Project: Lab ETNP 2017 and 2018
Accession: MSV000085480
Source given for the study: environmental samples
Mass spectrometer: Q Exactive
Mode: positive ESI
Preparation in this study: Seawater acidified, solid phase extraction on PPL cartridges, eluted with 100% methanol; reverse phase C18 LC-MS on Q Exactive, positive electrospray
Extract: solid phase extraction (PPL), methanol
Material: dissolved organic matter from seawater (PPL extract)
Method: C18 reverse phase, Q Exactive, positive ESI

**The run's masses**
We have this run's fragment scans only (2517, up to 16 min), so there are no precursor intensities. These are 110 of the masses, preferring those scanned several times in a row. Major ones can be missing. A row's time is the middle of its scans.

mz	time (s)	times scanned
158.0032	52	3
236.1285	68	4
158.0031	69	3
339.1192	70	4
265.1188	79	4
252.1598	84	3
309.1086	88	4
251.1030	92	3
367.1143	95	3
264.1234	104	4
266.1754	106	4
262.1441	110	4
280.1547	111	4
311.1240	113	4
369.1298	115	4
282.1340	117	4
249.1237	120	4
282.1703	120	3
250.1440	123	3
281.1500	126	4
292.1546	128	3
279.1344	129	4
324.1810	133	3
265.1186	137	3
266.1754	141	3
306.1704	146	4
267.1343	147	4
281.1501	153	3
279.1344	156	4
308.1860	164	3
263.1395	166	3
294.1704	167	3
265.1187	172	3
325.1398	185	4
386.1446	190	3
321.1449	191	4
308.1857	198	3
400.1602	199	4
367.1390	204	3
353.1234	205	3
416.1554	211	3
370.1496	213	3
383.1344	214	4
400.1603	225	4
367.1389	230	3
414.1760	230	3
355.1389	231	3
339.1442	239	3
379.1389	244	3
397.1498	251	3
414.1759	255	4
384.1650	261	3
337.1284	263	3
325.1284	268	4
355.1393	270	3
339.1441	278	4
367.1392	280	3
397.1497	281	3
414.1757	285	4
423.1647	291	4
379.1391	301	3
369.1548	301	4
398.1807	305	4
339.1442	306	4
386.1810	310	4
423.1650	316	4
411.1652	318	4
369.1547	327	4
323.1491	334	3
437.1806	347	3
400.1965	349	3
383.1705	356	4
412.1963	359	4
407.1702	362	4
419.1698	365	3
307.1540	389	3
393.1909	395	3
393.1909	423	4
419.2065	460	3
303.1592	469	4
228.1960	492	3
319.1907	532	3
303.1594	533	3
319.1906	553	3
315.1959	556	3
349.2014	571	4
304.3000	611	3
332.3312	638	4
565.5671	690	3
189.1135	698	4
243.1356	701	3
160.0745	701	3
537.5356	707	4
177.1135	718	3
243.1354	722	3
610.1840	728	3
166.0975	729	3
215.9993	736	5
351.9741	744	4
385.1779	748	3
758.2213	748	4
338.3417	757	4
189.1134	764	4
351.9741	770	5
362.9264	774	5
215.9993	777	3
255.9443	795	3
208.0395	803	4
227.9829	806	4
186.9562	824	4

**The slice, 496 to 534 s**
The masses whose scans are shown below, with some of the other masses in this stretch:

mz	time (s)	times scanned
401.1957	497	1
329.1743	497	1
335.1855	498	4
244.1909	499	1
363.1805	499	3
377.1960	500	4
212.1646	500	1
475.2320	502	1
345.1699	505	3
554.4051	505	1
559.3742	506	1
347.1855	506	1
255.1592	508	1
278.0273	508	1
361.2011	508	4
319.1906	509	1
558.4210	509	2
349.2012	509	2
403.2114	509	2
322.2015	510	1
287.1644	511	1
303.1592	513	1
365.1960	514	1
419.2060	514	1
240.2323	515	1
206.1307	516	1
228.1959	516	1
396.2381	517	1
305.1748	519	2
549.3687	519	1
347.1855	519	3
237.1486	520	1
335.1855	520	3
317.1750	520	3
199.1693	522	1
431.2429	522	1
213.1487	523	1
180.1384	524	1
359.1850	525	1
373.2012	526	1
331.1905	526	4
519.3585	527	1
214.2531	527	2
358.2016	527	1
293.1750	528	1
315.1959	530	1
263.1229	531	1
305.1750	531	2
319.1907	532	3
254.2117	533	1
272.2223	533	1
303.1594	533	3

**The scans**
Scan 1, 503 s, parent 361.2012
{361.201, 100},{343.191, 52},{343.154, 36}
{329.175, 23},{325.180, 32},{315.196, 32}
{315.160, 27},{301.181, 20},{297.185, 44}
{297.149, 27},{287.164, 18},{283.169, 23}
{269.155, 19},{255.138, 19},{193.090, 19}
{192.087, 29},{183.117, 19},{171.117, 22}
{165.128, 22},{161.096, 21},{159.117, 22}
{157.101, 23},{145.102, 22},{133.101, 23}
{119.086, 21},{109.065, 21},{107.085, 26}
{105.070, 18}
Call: Ion formula C21H29O5+; adduct and structure open.
Annotated peaks: m/z 361.201 C21H29O5+ (precursor) | m/z 343.191 C21H27O4+ (H2O lost) | m/z 329.175 C20H25O4+ (CH4O lost) | m/z 325.180 C21H25O3+ (2 H2O lost) | m/z 315.196 C20H27O3+ (CH2O2 lost) | m/z 315.160 C19H23O4+ (C2H6O lost) | m/z 301.181 C19H25O3+ (C2H4O2 lost) | m/z 297.185 C20H25O2+ (CH2O2 + H2O lost) | m/z 297.149 C19H21O3+ | m/z 287.164 C18H23O3+ (C3H6O2 lost) | m/z 283.169 C19H23O2+ (C2H6O3 lost) | m/z 269.155 C18H21O2+ (C3H8O3 lost) | m/z 255.138 C17H19O2+ | m/z 183.117 C14H15+ | m/z 171.117 C13H15+ | m/z 165.128 C11H17O+ | m/z 161.096 C11H13O+ | m/z 159.117 C12H15+ | m/z 157.101 C12H13+ | m/z 145.102 C11H13+ | m/z 133.101 C10H13+ | m/z 119.086 C9H11+ | m/z 109.065 C7H9O+ | m/z 107.085 C8H11+ | m/z 105.070 C8H9+

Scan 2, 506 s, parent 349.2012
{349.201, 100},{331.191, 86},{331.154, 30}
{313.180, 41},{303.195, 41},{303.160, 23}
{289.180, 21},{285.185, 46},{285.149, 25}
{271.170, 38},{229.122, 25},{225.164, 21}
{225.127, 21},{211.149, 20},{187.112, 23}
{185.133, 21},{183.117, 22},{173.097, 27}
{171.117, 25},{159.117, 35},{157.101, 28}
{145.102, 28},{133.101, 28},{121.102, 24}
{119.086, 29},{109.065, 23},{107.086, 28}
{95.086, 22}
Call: Ion formula C20H29O5+; adduct and structure open.
Annotated peaks: m/z 349.201 C20H29O5+ (precursor) | m/z 331.191 C20H27O4+ (H2O lost) | m/z 313.180 C20H25O3+ (2 H2O lost) | m/z 303.195 C19H27O3+ (CH2O2 lost) | m/z 303.160 C18H23O4+ (C2H6O lost) | m/z 289.180 C18H25O3+ (C2H4O2 lost) | m/z 285.185 C19H25O2+ (CH2O2 + H2O lost) | m/z 285.149 C18H21O3+ | m/z 271.170 C18H23O2+ (C2H6O3 lost) | m/z 229.122 C15H17O2+ | m/z 225.164 C17H21+ | m/z 211.149 C16H19+ | m/z 187.112 C13H15O+ | m/z 185.133 C14H17+ | m/z 183.117 C14H15+ | m/z 171.117 C13H15+ | m/z 159.117 C12H15+ | m/z 157.101 C12H13+ | m/z 145.102 C11H13+ | m/z 133.101 C10H13+ | m/z 121.102 C9H13+ | m/z 119.086 C9H11+ | m/z 109.065 C7H9O+ | m/z 107.086 C8H11+ | m/z 95.086 C7H11+

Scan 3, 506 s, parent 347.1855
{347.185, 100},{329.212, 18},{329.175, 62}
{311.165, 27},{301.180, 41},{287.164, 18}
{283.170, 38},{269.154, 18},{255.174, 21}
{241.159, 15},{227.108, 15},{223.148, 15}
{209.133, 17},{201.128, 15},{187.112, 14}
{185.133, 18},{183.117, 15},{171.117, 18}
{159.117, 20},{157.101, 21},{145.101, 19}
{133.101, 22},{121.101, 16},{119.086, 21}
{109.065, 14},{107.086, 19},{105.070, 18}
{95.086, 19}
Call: Ion formula C20H27O5+; adduct and structure open.
Annotated peaks: m/z 347.185 C20H27O5+ (precursor) | m/z 329.175 C20H25O4+ (H2O lost) | m/z 311.165 C20H23O3+ (2 H2O lost) | m/z 301.180 C19H25O3+ (CH2O2 lost) | m/z 287.164 C18H23O3+ (C2H4O2 lost) | m/z 283.170 C19H23O2+ (CH2O2 + H2O lost) | m/z 269.154 C18H21O2+ (C2H6O3 lost) | m/z 255.174 C18H23O+ (C2H4O4 lost) | m/z 241.159 C17H21O+ | m/z 223.148 C17H19+ | m/z 209.133 C16H17+ | m/z 201.128 C14H17O+ | m/z 187.112 C13H15O+ | m/z 185.133 C14H17+ | m/z 183.117 C14H15+ | m/z 171.117 C13H15+ | m/z 159.117 C12H15+ | m/z 157.101 C12H13+ | m/z 145.101 C11H13+ | m/z 133.101 C10H13+ | m/z 121.101 C9H13+ | m/z 119.086 C9H11+ | m/z 109.065 C7H9O+ | m/z 107.086 C8H11+ | m/z 105.070 C8H9+ | m/z 95.086 C7H11+

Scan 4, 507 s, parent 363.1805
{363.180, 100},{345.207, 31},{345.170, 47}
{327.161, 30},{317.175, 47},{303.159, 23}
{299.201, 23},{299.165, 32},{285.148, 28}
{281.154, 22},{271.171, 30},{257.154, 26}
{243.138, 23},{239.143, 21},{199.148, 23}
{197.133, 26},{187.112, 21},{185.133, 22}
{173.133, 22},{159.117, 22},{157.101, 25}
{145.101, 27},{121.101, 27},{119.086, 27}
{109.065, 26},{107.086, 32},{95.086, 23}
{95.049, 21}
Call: Likely formula C20H26O6 ([M+H]+, ion C20H27O6+).
Annotated peaks: m/z 363.180 C20H27O6+ (precursor) | m/z 345.170 C20H25O5+ (H2O lost) | m/z 317.175 C19H25O4+ (CH2O2 lost) | m/z 303.159 C18H23O4+ (C2H4O2 lost) | m/z 299.165 C19H23O3+ (CH2O2 + H2O lost) | m/z 285.148 C18H21O3+ (C2H6O3 lost) | m/z 281.154 C19H21O2+ | m/z 257.154 C17H21O2+ | m/z 243.138 C16H19O2+ | m/z 239.143 C17H19O+ | m/z 199.148 C15H19+ | m/z 197.133 C15H17+ | m/z 187.112 C13H15O+ | m/z 185.133 C14H17+ | m/z 173.133 C13H17+ | m/z 159.117 C12H15+ | m/z 157.101 C12H13+ | m/z 145.101 C11H13+ | m/z 121.101 C9H13+ | m/z 119.086 C9H11+ | m/z 109.065 C7H9O+ | m/z 107.086 C8H11+ | m/z 95.086 C7H11+ | m/z 95.049 C6H7O+

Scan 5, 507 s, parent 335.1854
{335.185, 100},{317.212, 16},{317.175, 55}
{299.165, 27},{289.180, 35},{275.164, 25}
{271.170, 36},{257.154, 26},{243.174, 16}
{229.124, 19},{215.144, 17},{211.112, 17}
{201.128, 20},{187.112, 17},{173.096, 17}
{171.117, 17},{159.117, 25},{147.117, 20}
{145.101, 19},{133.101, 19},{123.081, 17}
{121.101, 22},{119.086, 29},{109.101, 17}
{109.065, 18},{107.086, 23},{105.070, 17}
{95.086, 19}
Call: Ion formula C19H27O5+; adduct and structure open.
Annotated peaks: m/z 335.185 C19H27O5+ (precursor) | m/z 317.175 C19H25O4+ (H2O lost) | m/z 299.165 C19H23O3+ (2 H2O lost) | m/z 289.180 C18H25O3+ (CH2O2 lost) | m/z 275.164 C17H23O3+ (C2H4O2 lost) | m/z 271.170 C18H23O2+ (CH2O2 + H2O lost) | m/z 257.154 C17H21O2+ (C2H6O3 lost) | m/z 243.174 C17H23O+ (C2H4O4 lost) | m/z 215.144 C15H19O+ | m/z 201.128 C14H17O+ | m/z 187.112 C13H15O+ | m/z 173.096 C12H13O+ | m/z 171.117 C13H15+ | m/z 159.117 C12H15+ | m/z 147.117 C11H15+ | m/z 145.101 C11H13+ | m/z 133.101 C10H13+ | m/z 123.081 C8H11O+ | m/z 121.101 C9H13+ | m/z 119.086 C9H11+ | m/z 109.101 C8H13+ | m/z 109.065 C7H9O+ | m/z 107.086 C8H11+ | m/z 105.070 C8H9+ | m/z 95.086 C7H11+

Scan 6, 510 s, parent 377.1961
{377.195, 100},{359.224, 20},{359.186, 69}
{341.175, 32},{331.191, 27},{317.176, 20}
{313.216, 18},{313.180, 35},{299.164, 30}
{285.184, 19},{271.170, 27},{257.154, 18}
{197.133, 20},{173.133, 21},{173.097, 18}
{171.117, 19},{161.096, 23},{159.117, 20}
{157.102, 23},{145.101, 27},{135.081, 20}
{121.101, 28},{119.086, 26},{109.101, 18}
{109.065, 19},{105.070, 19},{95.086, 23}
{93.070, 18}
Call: Likely formula C21H28O6 ([M+H]+, ion C21H29O6+). Likely class: Prenol lipids.
Annotated peaks: m/z 377.195 C21H29O6+ (precursor) | m/z 359.186 C21H27O5+ (H2O lost) | m/z 341.175 C21H25O4+ (2 H2O lost) | m/z 331.191 C20H27O4+ (CH2O2 lost) | m/z 317.176 C19H25O4+ (C2H4O2 lost) | m/z 313.180 C20H25O3+ (CH2O2 + H2O lost) | m/z 299.164 C19H23O3+ (C2H6O3 lost) | m/z 285.184 C19H25O2+ (C2H4O4 lost) | m/z 271.170 C18H23O2+ | m/z 257.154 C17H21O2+ | m/z 197.133 C15H17+ | m/z 173.133 C13H17+ | m/z 173.097 C12H13O+ | m/z 171.117 C13H15+ | m/z 161.096 C11H13O+ | m/z 159.117 C12H15+ | m/z 157.102 C12H13+ | m/z 145.101 C11H13+ | m/z 135.081 C9H11O+ | m/z 121.101 C9H13+ | m/z 119.086 C9H11+ | m/z 109.101 C8H13+ | m/z 109.065 C7H9O+ | m/z 105.070 C8H9+ | m/z 95.086 C7H11+ | m/z 93.070 C7H9+

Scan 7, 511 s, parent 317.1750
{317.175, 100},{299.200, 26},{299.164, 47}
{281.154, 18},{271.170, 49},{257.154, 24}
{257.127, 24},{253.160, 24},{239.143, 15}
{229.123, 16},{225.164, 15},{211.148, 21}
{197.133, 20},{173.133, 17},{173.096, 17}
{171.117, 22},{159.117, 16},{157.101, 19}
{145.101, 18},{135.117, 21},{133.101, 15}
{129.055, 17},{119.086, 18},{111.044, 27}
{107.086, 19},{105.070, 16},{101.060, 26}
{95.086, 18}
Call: Ion formula C19H25O4+; adduct and structure open.
Annotated peaks: m/z 317.175 C19H25O4+ (precursor) | m/z 299.164 C19H23O3+ (H2O lost) | m/z 281.154 C19H21O2+ (2 H2O lost) | m/z 271.170 C18H23O2+ (CH2O2 lost) | m/z 257.154 C17H21O2+ (C2H4O2 lost) | m/z 253.160 C18H21O+ (CH2O2 + H2O lost) | m/z 239.143 C17H19O+ (C2H6O3 lost) | m/z 229.123 C15H17O2+ (C4H8O2 lost) | m/z 225.164 C17H21+ (C2H4O4 lost) | m/z 211.148 C16H19+ | m/z 197.133 C15H17+ | m/z 173.133 C13H17+ | m/z 173.096 C12H13O+ | m/z 171.117 C13H15+ | m/z 159.117 C12H15+ | m/z 157.101 C12H13+ | m/z 145.101 C11H13+ | m/z 135.117 C10H15+ | m/z 133.101 C10H13+ | m/z 129.055 C6H9O3+ | m/z 119.086 C9H11+ | m/z 111.044 C6H7O2+ | m/z 107.086 C8H11+ | m/z 105.070 C8H9+ | m/z 101.060 C5H9O2+ | m/z 95.086 C7H11+

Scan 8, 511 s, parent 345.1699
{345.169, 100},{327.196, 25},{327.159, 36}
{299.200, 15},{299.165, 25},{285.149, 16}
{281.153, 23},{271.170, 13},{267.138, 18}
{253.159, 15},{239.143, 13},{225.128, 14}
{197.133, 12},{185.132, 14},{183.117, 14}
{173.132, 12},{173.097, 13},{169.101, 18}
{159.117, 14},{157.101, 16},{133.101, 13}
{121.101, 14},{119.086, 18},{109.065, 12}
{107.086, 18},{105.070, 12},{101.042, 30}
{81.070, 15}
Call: Ion formula C20H25O5+; adduct and structure open.
Annotated peaks: m/z 345.169 C20H25O5+ (precursor) | m/z 327.159 C20H23O4+ (H2O lost) | m/z 299.165 C19H23O3+ (CH2O2 lost) | m/z 285.149 C18H21O3+ (C2H4O2 lost) | m/z 281.153 C19H21O2+ (CH2O2 + H2O lost) | m/z 271.170 C18H23O2+ (C2H2O3 lost) | m/z 267.138 C18H19O2+ (C2H6O3 lost) | m/z 253.159 C18H21O+ (C2H4O4 lost) | m/z 239.143 C17H19O+ | m/z 225.128 C16H17O+ | m/z 197.133 C15H17+ | m/z 185.132 C14H17+ | m/z 183.117 C14H15+ | m/z 173.132 C13H17+ | m/z 173.097 C12H13O+ | m/z 169.101 C13H13+ | m/z 159.117 C12H15+ | m/z 157.101 C12H13+ | m/z 133.101 C10H13+ | m/z 121.101 C9H13+ | m/z 119.086 C9H11+ | m/z 109.065 C7H9O+ | m/z 107.086 C8H11+ | m/z 105.070 C8H9+ | m/z 81.070 C6H9+

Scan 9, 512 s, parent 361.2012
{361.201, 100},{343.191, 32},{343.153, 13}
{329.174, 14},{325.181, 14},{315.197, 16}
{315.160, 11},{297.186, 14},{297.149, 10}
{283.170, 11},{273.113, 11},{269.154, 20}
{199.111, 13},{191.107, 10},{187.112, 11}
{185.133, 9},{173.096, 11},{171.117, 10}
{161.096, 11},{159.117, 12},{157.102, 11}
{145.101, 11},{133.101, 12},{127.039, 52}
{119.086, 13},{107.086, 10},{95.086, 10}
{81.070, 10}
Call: Ion formula C21H29O5+; adduct and structure open.
Annotated peaks: m/z 361.201 C21H29O5+ (precursor) | m/z 343.191 C21H27O4+ (H2O lost) | m/z 329.174 C20H25O4+ (CH4O lost) | m/z 325.181 C21H25O3+ (2 H2O lost) | m/z 315.197 C20H27O3+ (CH2O2 lost) | m/z 315.160 C19H23O4+ (C2H6O lost) | m/z 297.186 C20H25O2+ (CH2O2 + H2O lost) | m/z 297.149 C19H21O3+ | m/z 283.170 C19H23O2+ (C2H6O3 lost) | m/z 273.113 C16H17O4+ (C5H12O lost) | m/z 269.154 C18H21O2+ (C3H8O3 lost) | m/z 199.111 C14H15O+ | m/z 191.107 C12H15O2+ | m/z 187.112 C13H15O+ | m/z 185.133 C14H17+ | m/z 173.096 C12H13O+ | m/z 171.117 C13H15+ | m/z 161.096 C11H13O+ | m/z 159.117 C12H15+ | m/z 157.102 C12H13+ | m/z 145.101 C11H13+ | m/z 133.101 C10H13+ | m/z 127.039 C6H7O3+ | m/z 119.086 C9H11+ | m/z 107.086 C8H11+ | m/z 95.086 C7H11+ | m/z 81.070 C6H9+

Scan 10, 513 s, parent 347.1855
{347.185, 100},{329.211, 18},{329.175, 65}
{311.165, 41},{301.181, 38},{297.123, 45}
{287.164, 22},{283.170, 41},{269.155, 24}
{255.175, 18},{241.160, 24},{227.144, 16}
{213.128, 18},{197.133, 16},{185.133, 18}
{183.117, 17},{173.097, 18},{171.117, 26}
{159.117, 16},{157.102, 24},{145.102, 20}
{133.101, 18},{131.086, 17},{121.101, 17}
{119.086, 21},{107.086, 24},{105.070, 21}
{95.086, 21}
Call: Ion formula C20H27O5+; adduct and structure open.
Annotated peaks: m/z 347.185 C20H27O5+ (precursor) | m/z 329.175 C20H25O4+ (H2O lost) | m/z 311.165 C20H23O3+ (2 H2O lost) | m/z 301.181 C19H25O3+ (CH2O2 lost) | m/z 287.164 C18H23O3+ (C2H4O2 lost) | m/z 283.170 C19H23O2+ (CH2O2 + H2O lost) | m/z 269.155 C18H21O2+ (C2H6O3 lost) | m/z 255.175 C18H23O+ (C2H4O4 lost) | m/z 241.160 C17H21O+ | m/z 227.144 C16H19O+ | m/z 213.128 C15H17O+ | m/z 197.133 C15H17+ | m/z 185.133 C14H17+ | m/z 183.117 C14H15+ | m/z 173.097 C12H13O+ | m/z 171.117 C13H15+ | m/z 159.117 C12H15+ | m/z 157.102 C12H13+ | m/z 145.102 C11H13+ | m/z 133.101 C10H13+ | m/z 131.086 C10H11+ | m/z 121.101 C9H13+ | m/z 119.086 C9H11+ | m/z 107.086 C8H11+ | m/z 105.070 C8H9+ | m/z 95.086 C7H11+

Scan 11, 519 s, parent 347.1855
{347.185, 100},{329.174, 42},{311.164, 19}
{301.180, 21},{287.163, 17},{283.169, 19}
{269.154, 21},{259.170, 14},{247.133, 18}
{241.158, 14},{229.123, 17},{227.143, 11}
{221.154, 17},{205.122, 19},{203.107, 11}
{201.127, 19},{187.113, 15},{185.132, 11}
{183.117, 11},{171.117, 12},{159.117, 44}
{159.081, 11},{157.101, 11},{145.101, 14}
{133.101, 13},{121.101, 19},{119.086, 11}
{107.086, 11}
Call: Ion formula C20H27O5+; adduct and structure open.
Annotated peaks: m/z 347.185 C20H27O5+ (precursor) | m/z 329.174 C20H25O4+ (H2O lost) | m/z 311.164 C20H23O3+ (2 H2O lost) | m/z 301.180 C19H25O3+ (CH2O2 lost) | m/z 283.169 C19H23O2+ (CH2O2 + H2O lost) | m/z 269.154 C18H21O2+ (C2H6O3 lost) | m/z 259.170 C17H23O2+ (C3H4O3 lost) | m/z 247.133 C15H19O3+ | m/z 241.158 C17H21O+ | m/z 229.123 C15H17O2+ | m/z 227.143 C16H19O+ | m/z 221.154 C14H21O2+ | m/z 205.122 C13H17O2+ | m/z 203.107 C13H15O2+ | m/z 201.127 C14H17O+ | m/z 187.113 C13H15O+ | m/z 185.132 C14H17+ | m/z 183.117 C14H15+ | m/z 171.117 C13H15+ | m/z 159.117 C12H15+ | m/z 159.081 C11H11O+ | m/z 157.101 C12H13+ | m/z 145.101 C11H13+ | m/z 133.101 C10H13+ | m/z 121.101 C9H13+ | m/z 119.086 C9H11+ | m/z 107.086 C8H11+

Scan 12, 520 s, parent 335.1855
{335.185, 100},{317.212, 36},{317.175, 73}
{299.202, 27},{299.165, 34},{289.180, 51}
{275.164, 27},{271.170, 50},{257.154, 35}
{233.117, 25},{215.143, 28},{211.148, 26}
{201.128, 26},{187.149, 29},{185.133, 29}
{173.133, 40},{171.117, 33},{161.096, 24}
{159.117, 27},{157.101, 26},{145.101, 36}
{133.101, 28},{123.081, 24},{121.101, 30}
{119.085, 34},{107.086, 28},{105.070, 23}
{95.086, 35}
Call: Ion formula C19H27O5+; adduct and structure open.
Annotated peaks: m/z 335.185 C19H27O5+ (precursor) | m/z 317.175 C19H25O4+ (H2O lost) | m/z 299.165 C19H23O3+ (2 H2O lost) | m/z 289.180 C18H25O3+ (CH2O2 lost) | m/z 275.164 C17H23O3+ (C2H4O2 lost) | m/z 271.170 C18H23O2+ (CH2O2 + H2O lost) | m/z 257.154 C17H21O2+ (C2H6O3 lost) | m/z 233.117 C14H17O3+ | m/z 215.143 C15H19O+ | m/z 211.148 C16H19+ | m/z 201.128 C14H17O+ | m/z 187.149 C14H19+ | m/z 185.133 C14H17+ | m/z 173.133 C13H17+ | m/z 171.117 C13H15+ | m/z 161.096 C11H13O+ | m/z 159.117 C12H15+ | m/z 157.101 C12H13+ | m/z 145.101 C11H13+ | m/z 133.101 C10H13+ | m/z 123.081 C8H11O+ | m/z 121.101 C9H13+ | m/z 119.085 C9H11+ | m/z 107.086 C8H11+ | m/z 105.070 C8H9+ | m/z 95.086 C7H11+

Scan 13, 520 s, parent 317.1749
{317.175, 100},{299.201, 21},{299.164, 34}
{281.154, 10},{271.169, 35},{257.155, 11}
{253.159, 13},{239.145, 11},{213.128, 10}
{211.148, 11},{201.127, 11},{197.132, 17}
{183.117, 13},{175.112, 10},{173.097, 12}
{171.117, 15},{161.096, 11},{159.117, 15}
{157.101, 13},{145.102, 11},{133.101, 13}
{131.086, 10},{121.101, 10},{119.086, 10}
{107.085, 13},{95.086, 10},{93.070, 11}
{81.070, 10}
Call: Ion formula C19H25O4+; adduct and structure open.
Annotated peaks: m/z 317.175 C19H25O4+ (precursor) | m/z 299.164 C19H23O3+ (H2O lost) | m/z 281.154 C19H21O2+ (2 H2O lost) | m/z 271.169 C18H23O2+ (CH2O2 lost) | m/z 253.159 C18H21O+ (CH2O2 + H2O lost) | m/z 213.128 C15H17O+ | m/z 211.148 C16H19+ | m/z 201.127 C14H17O+ | m/z 197.132 C15H17+ | m/z 183.117 C14H15+ | m/z 175.112 C12H15O+ | m/z 173.097 C12H13O+ | m/z 171.117 C13H15+ | m/z 161.096 C11H13O+ | m/z 159.117 C12H15+ | m/z 157.101 C12H13+ | m/z 145.102 C11H13+ | m/z 133.101 C10H13+ | m/z 131.086 C10H11+ | m/z 121.101 C9H13+ | m/z 119.086 C9H11+ | m/z 107.085 C8H11+ | m/z 95.086 C7H11+ | m/z 93.070 C7H9+ | m/z 81.070 C6H9+

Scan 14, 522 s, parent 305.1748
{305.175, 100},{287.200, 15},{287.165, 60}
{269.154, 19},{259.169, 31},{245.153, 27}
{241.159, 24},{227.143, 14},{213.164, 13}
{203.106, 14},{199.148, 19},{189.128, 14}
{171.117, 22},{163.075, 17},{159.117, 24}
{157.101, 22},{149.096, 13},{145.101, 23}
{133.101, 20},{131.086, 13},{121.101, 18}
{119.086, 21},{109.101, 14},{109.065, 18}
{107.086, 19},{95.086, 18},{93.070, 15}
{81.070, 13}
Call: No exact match. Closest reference: parthenolide, C=C1C(=O)OC2C1CCC(C)=CCCC1(C)OC21 ([M+H]+ 249.1485), shifted by +56.0262 (+C3H4O). 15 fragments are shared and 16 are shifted. Likely C18H24O4, observed as [M+H]+. The formula is firmer than the structure.
Annotated peaks: m/z 305.175 C18H25O4+ (precursor) | m/z 287.165 C18H23O3+ (H2O lost) | m/z 269.154 C18H21O2+ (2 H2O lost) | m/z 259.169 C17H23O2+ (CH2O2 lost) | m/z 245.153 C16H21O2+ (C2H4O2 lost) | m/z 241.159 C17H21O+ (CH2O2 + H2O lost) | m/z 227.143 C16H19O+ (C2H6O3 lost) | m/z 203.106 C13H15O2+ | m/z 189.128 C13H17O+ | m/z 171.117 C13H15+ | m/z 159.117 C12H15+ | m/z 157.101 C12H13+ | m/z 149.096 C10H13O+ | m/z 145.101 C11H13+ | m/z 133.101 C10H13+ | m/z 131.086 C10H11+ | m/z 121.101 C9H13+ | m/z 119.086 C9H11+ | m/z 109.101 C8H13+ | m/z 109.065 C7H9O+ | m/z 107.086 C8H11+ | m/z 95.086 C7H11+ | m/z 93.070 C7H9+ | m/z 81.070 C6H9+

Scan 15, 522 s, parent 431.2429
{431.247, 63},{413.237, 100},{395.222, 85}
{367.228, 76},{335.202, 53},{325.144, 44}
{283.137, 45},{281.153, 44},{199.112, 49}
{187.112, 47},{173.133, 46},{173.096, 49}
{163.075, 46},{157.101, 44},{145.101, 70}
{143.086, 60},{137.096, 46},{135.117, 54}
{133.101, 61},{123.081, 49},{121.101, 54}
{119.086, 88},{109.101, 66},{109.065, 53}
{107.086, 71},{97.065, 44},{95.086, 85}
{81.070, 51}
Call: Likely formula C25H34O6 ([M+H]+, ion C25H35O6+).
Annotated peaks: m/z 431.247 C25H35O6+ (precursor) | m/z 395.222 C25H31O4+ (2 H2O lost) | m/z 335.202 C23H27O2+ | m/z 281.153 C19H21O2+ | m/z 199.112 C14H15O+ | m/z 187.112 C13H15O+ | m/z 173.133 C13H17+ | m/z 173.096 C12H13O+ | m/z 163.075 C10H11O2+ | m/z 157.101 C12H13+ | m/z 145.101 C11H13+ | m/z 143.086 C11H11+ | m/z 137.096 C9H13O+ | m/z 135.117 C10H15+ | m/z 133.101 C10H13+ | m/z 123.081 C8H11O+ | m/z 121.101 C9H13+ | m/z 119.086 C9H11+ | m/z 109.101 C8H13+ | m/z 109.065 C7H9O+ | m/z 107.086 C8H11+ | m/z 97.065 C6H9O+ | m/z 95.086 C7H11+ | m/z 81.070 C6H9+

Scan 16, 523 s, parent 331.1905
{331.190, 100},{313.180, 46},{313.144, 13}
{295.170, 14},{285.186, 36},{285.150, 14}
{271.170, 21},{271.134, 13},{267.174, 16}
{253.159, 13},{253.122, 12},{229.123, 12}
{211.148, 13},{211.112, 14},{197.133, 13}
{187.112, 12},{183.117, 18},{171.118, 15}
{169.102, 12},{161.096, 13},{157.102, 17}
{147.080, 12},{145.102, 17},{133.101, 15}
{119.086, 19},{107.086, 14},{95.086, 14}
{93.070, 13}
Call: Ion formula C20H27O4+; adduct and structure open.
Annotated peaks: m/z 331.190 C20H27O4+ (precursor) | m/z 313.180 C20H25O3+ (H2O lost) | m/z 295.170 C20H23O2+ (2 H2O lost) | m/z 285.186 C19H25O2+ (CH2O2 lost) | m/z 285.150 C18H21O3+ (C2H6O lost) | m/z 271.170 C18H23O2+ (C2H4O2 lost) | m/z 271.134 C17H19O3+ (C3H8O lost) | m/z 267.174 C19H23O+ (CH2O2 + H2O lost) | m/z 253.159 C18H21O+ (C2H6O3 lost) | m/z 253.122 C17H17O2+ | m/z 229.123 C15H17O2+ | m/z 211.148 C16H19+ | m/z 211.112 C15H15O+ | m/z 197.133 C15H17+ | m/z 187.112 C13H15O+ | m/z 183.117 C14H15+ | m/z 171.118 C13H15+ | m/z 169.102 C13H13+ | m/z 161.096 C11H13O+ | m/z 157.102 C12H13+ | m/z 147.080 C10H11O+ | m/z 145.102 C11H13+ | m/z 133.101 C10H13+ | m/z 119.086 C9H11+ | m/z 107.086 C8H11+ | m/z 95.086 C7H11+ | m/z 93.070 C7H9+

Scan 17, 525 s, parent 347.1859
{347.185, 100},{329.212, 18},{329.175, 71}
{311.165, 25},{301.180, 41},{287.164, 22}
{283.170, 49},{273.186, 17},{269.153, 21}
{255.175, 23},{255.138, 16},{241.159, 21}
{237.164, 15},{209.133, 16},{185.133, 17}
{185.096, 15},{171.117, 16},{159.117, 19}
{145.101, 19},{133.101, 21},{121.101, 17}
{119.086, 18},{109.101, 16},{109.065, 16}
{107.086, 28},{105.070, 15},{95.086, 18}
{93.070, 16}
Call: Ion formula C20H27O5+; adduct and structure open.
Annotated peaks: m/z 347.185 C20H27O5+ (precursor) | m/z 329.175 C20H25O4+ (H2O lost) | m/z 311.165 C20H23O3+ (2 H2O lost) | m/z 301.180 C19H25O3+ (CH2O2 lost) | m/z 287.164 C18H23O3+ (C2H4O2 lost) | m/z 283.170 C19H23O2+ (CH2O2 + H2O lost) | m/z 273.186 C18H25O2+ (C2H2O3 lost) | m/z 269.153 C18H21O2+ (C2H6O3 lost) | m/z 255.175 C18H23O+ (C2H4O4 lost) | m/z 255.138 C17H19O2+ (C3H8O3 lost) | m/z 241.159 C17H21O+ | m/z 237.164 C18H21+ | m/z 209.133 C16H17+ | m/z 185.133 C14H17+ | m/z 185.096 C13H13O+ | m/z 171.117 C13H15+ | m/z 159.117 C12H15+ | m/z 145.101 C11H13+ | m/z 133.101 C10H13+ | m/z 121.101 C9H13+ | m/z 119.086 C9H11+ | m/z 109.101 C8H13+ | m/z 109.065 C7H9O+ | m/z 107.086 C8H11+ | m/z 105.070 C8H9+ | m/z 95.086 C7H11+ | m/z 93.070 C7H9+

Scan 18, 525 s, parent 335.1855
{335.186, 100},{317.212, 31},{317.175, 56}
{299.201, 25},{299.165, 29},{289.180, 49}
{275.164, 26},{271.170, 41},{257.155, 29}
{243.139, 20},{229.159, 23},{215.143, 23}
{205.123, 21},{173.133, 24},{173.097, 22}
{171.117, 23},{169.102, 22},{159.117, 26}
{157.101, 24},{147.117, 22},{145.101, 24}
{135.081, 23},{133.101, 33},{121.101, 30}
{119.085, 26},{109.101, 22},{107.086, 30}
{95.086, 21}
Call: Ion formula C19H27O5+; adduct and structure open.
Annotated peaks: m/z 335.186 C19H27O5+ (precursor) | m/z 317.175 C19H25O4+ (H2O lost) | m/z 299.165 C19H23O3+ (2 H2O lost) | m/z 289.180 C18H25O3+ (CH2O2 lost) | m/z 275.164 C17H23O3+ (C2H4O2 lost) | m/z 271.170 C18H23O2+ (CH2O2 + H2O lost) | m/z 243.139 C16H19O2+ (C3H8O3 lost) | m/z 229.159 C16H21O+ | m/z 215.143 C15H19O+ | m/z 205.123 C13H17O2+ | m/z 173.133 C13H17+ | m/z 173.097 C12H13O+ | m/z 171.117 C13H15+ | m/z 169.102 C13H13+ | m/z 159.117 C12H15+ | m/z 157.101 C12H13+ | m/z 147.117 C11H15+ | m/z 145.101 C11H13+ | m/z 135.081 C9H11O+ | m/z 133.101 C10H13+ | m/z 121.101 C9H13+ | m/z 119.085 C9H11+ | m/z 109.101 C8H13+ | m/z 107.086 C8H11+ | m/z 95.086 C7H11+

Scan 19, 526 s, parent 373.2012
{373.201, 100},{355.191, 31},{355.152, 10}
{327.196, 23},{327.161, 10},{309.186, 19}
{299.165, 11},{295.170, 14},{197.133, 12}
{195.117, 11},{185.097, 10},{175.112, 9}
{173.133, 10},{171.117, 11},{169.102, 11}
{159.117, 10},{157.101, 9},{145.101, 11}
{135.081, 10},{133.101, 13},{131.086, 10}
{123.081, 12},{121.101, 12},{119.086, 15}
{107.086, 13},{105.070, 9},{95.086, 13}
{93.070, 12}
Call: Ion formula C22H29O5+; adduct and structure open.
Annotated peaks: m/z 373.201 C22H29O5+ (precursor) | m/z 355.191 C22H27O4+ (H2O lost) | m/z 327.196 C21H27O3+ (CH2O2 lost) | m/z 309.186 C21H25O2+ (CH2O2 + H2O lost) | m/z 299.165 C19H23O3+ (C3H6O2 lost) | m/z 295.170 C20H23O2+ (C2H6O3 lost) | m/z 197.133 C15H17+ | m/z 195.117 C15H15+ | m/z 185.097 C13H13O+ | m/z 175.112 C12H15O+ | m/z 173.133 C13H17+ | m/z 171.117 C13H15+ | m/z 169.102 C13H13+ | m/z 159.117 C12H15+ | m/z 157.101 C12H13+ | m/z 145.101 C11H13+ | m/z 135.081 C9H11O+ | m/z 133.101 C10H13+ | m/z 131.086 C10H11+ | m/z 123.081 C8H11O+ | m/z 121.101 C9H13+ | m/z 119.086 C9H11+ | m/z 107.086 C8H11+ | m/z 105.070 C8H9+ | m/z 95.086 C7H11+ | m/z 93.070 C7H9+

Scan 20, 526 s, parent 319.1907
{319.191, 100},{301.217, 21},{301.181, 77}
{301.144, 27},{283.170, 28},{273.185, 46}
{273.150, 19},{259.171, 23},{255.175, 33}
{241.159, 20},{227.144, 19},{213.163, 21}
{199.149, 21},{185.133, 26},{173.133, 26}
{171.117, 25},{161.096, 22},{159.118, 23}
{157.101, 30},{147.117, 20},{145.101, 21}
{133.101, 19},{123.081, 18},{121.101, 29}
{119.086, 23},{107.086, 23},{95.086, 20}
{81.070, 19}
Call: Ion formula C19H27O4+; adduct and structure open.
Annotated peaks: m/z 319.191 C19H27O4+ (precursor) | m/z 301.181 C19H25O3+ (H2O lost) | m/z 283.170 C19H23O2+ (2 H2O lost) | m/z 273.185 C18H25O2+ (CH2O2 lost) | m/z 255.175 C18H23O+ (CH2O2 + H2O lost) | m/z 241.159 C17H21O+ (C2H6O3 lost) | m/z 227.144 C16H19O+ (C3H8O3 lost) | m/z 199.149 C15H19+ | m/z 185.133 C14H17+ | m/z 173.133 C13H17+ | m/z 171.117 C13H15+ | m/z 161.096 C11H13O+ | m/z 159.118 C12H15+ | m/z 157.101 C12H13+ | m/z 147.117 C11H15+ | m/z 145.101 C11H13+ | m/z 133.101 C10H13+ | m/z 123.081 C8H11O+ | m/z 121.101 C9H13+ | m/z 119.086 C9H11+ | m/z 107.086 C8H11+ | m/z 95.086 C7H11+ | m/z 81.070 C6H9+

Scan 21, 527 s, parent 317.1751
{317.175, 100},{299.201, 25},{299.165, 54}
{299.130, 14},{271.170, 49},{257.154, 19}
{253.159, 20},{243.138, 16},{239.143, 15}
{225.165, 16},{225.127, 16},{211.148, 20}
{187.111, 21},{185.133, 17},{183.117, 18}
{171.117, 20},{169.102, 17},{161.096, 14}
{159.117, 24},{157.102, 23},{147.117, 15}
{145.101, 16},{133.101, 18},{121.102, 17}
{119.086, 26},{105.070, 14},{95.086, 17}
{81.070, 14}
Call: Ion formula C19H25O4+; adduct and structure open.
Annotated peaks: m/z 317.175 C19H25O4+ (precursor) | m/z 299.165 C19H23O3+ (H2O lost) | m/z 271.170 C18H23O2+ (CH2O2 lost) | m/z 257.154 C17H21O2+ (C2H4O2 lost) | m/z 253.159 C18H21O+ (CH2O2 + H2O lost) | m/z 243.138 C16H19O2+ (C3H6O2 lost) | m/z 239.143 C17H19O+ (C2H6O3 lost) | m/z 225.165 C17H21+ (C2H4O4 lost) | m/z 225.127 C16H17O+ (C3H8O3 lost) | m/z 211.148 C16H19+ | m/z 187.111 C13H15O+ | m/z 185.133 C14H17+ | m/z 183.117 C14H15+ | m/z 171.117 C13H15+ | m/z 169.102 C13H13+ | m/z 161.096 C11H13O+ | m/z 159.117 C12H15+ | m/z 157.102 C12H13+ | m/z 147.117 C11H15+ | m/z 145.101 C11H13+ | m/z 133.101 C10H13+ | m/z 121.102 C9H13+ | m/z 119.086 C9H11+ | m/z 105.070 C8H9+ | m/z 95.086 C7H11+ | m/z 81.070 C6H9+

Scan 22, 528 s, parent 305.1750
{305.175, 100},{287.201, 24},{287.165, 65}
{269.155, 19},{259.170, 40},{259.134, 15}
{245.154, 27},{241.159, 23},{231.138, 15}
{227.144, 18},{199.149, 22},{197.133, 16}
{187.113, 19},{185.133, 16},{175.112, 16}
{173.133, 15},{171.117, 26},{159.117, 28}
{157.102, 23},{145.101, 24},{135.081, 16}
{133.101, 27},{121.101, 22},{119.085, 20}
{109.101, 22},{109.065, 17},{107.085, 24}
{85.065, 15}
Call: Ion formula C18H25O4+; adduct and structure open.
Annotated peaks: m/z 305.175 C18H25O4+ (precursor) | m/z 287.165 C18H23O3+ (H2O lost) | m/z 269.155 C18H21O2+ (2 H2O lost) | m/z 259.170 C17H23O2+ (CH2O2 lost) | m/z 259.134 C16H19O3+ (C2H6O lost) | m/z 245.154 C16H21O2+ (C2H4O2 lost) | m/z 241.159 C17H21O+ (CH2O2 + H2O lost) | m/z 231.138 C15H19O2+ (C3H6O2 lost) | m/z 199.149 C15H19+ | m/z 197.133 C15H17+ | m/z 187.113 C13H15O+ | m/z 185.133 C14H17+ | m/z 175.112 C12H15O+ | m/z 173.133 C13H17+ | m/z 171.117 C13H15+ | m/z 159.117 C12H15+ | m/z 157.102 C12H13+ | m/z 145.101 C11H13+ | m/z 135.081 C9H11O+ | m/z 133.101 C10H13+ | m/z 121.101 C9H13+ | m/z 119.085 C9H11+ | m/z 109.101 C8H13+ | m/z 109.065 C7H9O+ | m/z 107.085 C8H11+ | m/z 85.065 C5H9O+

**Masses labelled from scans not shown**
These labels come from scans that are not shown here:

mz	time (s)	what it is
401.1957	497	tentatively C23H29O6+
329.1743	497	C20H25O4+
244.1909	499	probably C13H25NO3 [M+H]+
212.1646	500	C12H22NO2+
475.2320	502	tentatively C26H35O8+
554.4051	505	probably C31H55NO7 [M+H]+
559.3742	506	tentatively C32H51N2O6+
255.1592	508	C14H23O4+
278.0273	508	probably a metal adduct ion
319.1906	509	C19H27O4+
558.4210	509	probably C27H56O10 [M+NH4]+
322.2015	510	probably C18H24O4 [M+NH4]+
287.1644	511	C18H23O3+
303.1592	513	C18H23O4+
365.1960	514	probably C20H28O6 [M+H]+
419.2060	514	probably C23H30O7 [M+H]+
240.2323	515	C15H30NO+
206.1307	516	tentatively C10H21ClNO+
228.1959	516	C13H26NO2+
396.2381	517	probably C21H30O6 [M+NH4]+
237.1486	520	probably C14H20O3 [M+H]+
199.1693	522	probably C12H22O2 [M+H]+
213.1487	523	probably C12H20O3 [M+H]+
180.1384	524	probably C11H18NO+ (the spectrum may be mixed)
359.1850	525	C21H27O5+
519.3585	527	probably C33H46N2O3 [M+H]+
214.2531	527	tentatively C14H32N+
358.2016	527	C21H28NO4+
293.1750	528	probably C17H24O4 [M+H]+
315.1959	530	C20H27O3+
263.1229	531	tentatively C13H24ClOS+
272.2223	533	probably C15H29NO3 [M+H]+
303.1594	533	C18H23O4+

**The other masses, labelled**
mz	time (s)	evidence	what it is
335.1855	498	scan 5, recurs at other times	C19H27O5+ (perhaps background, or a peak's tail)
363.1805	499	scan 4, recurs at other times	probably C20H26O6 [M+H]+ (perhaps background, or a peak's tail)
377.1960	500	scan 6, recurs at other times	probably C21H28O6 [M+H]+ (perhaps background, or a peak's tail)
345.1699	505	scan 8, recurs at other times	C20H25O5+ (perhaps background, or a peak's tail)
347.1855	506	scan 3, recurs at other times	C20H27O5+ (perhaps background, or a peak's tail)
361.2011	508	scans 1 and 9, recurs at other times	C21H29O5+ (perhaps background, or a peak's tail)
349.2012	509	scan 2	C20H29O5+
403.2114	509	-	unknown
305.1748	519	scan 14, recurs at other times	probably C18H24O4 [M+H]+ (perhaps background, or a peak's tail)
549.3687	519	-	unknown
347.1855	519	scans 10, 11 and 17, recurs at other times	C20H27O5+ (perhaps background, or a peak's tail)
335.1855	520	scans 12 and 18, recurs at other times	C19H27O5+ (perhaps background, or a peak's tail)
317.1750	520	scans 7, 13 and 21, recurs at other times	C19H25O4+ (perhaps background, or a peak's tail)
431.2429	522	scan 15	probably C25H34O6 [M+H]+
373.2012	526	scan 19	C22H29O5+
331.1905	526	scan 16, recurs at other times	C20H27O4+ (perhaps background, or a peak's tail)
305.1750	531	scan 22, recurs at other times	C18H25O4+ (perhaps background, or a peak's tail)
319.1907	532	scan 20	C19H27O4+
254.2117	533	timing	probably [M+H-H2O]+ of the molecule that gives 272.2223 (C15H29NO3)

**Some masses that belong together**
- At 533 s, 2 masses probably come from one molecule, C15H29NO3: 272.2223 [M+H]+ and 254.2117 [M+H-H2O]+.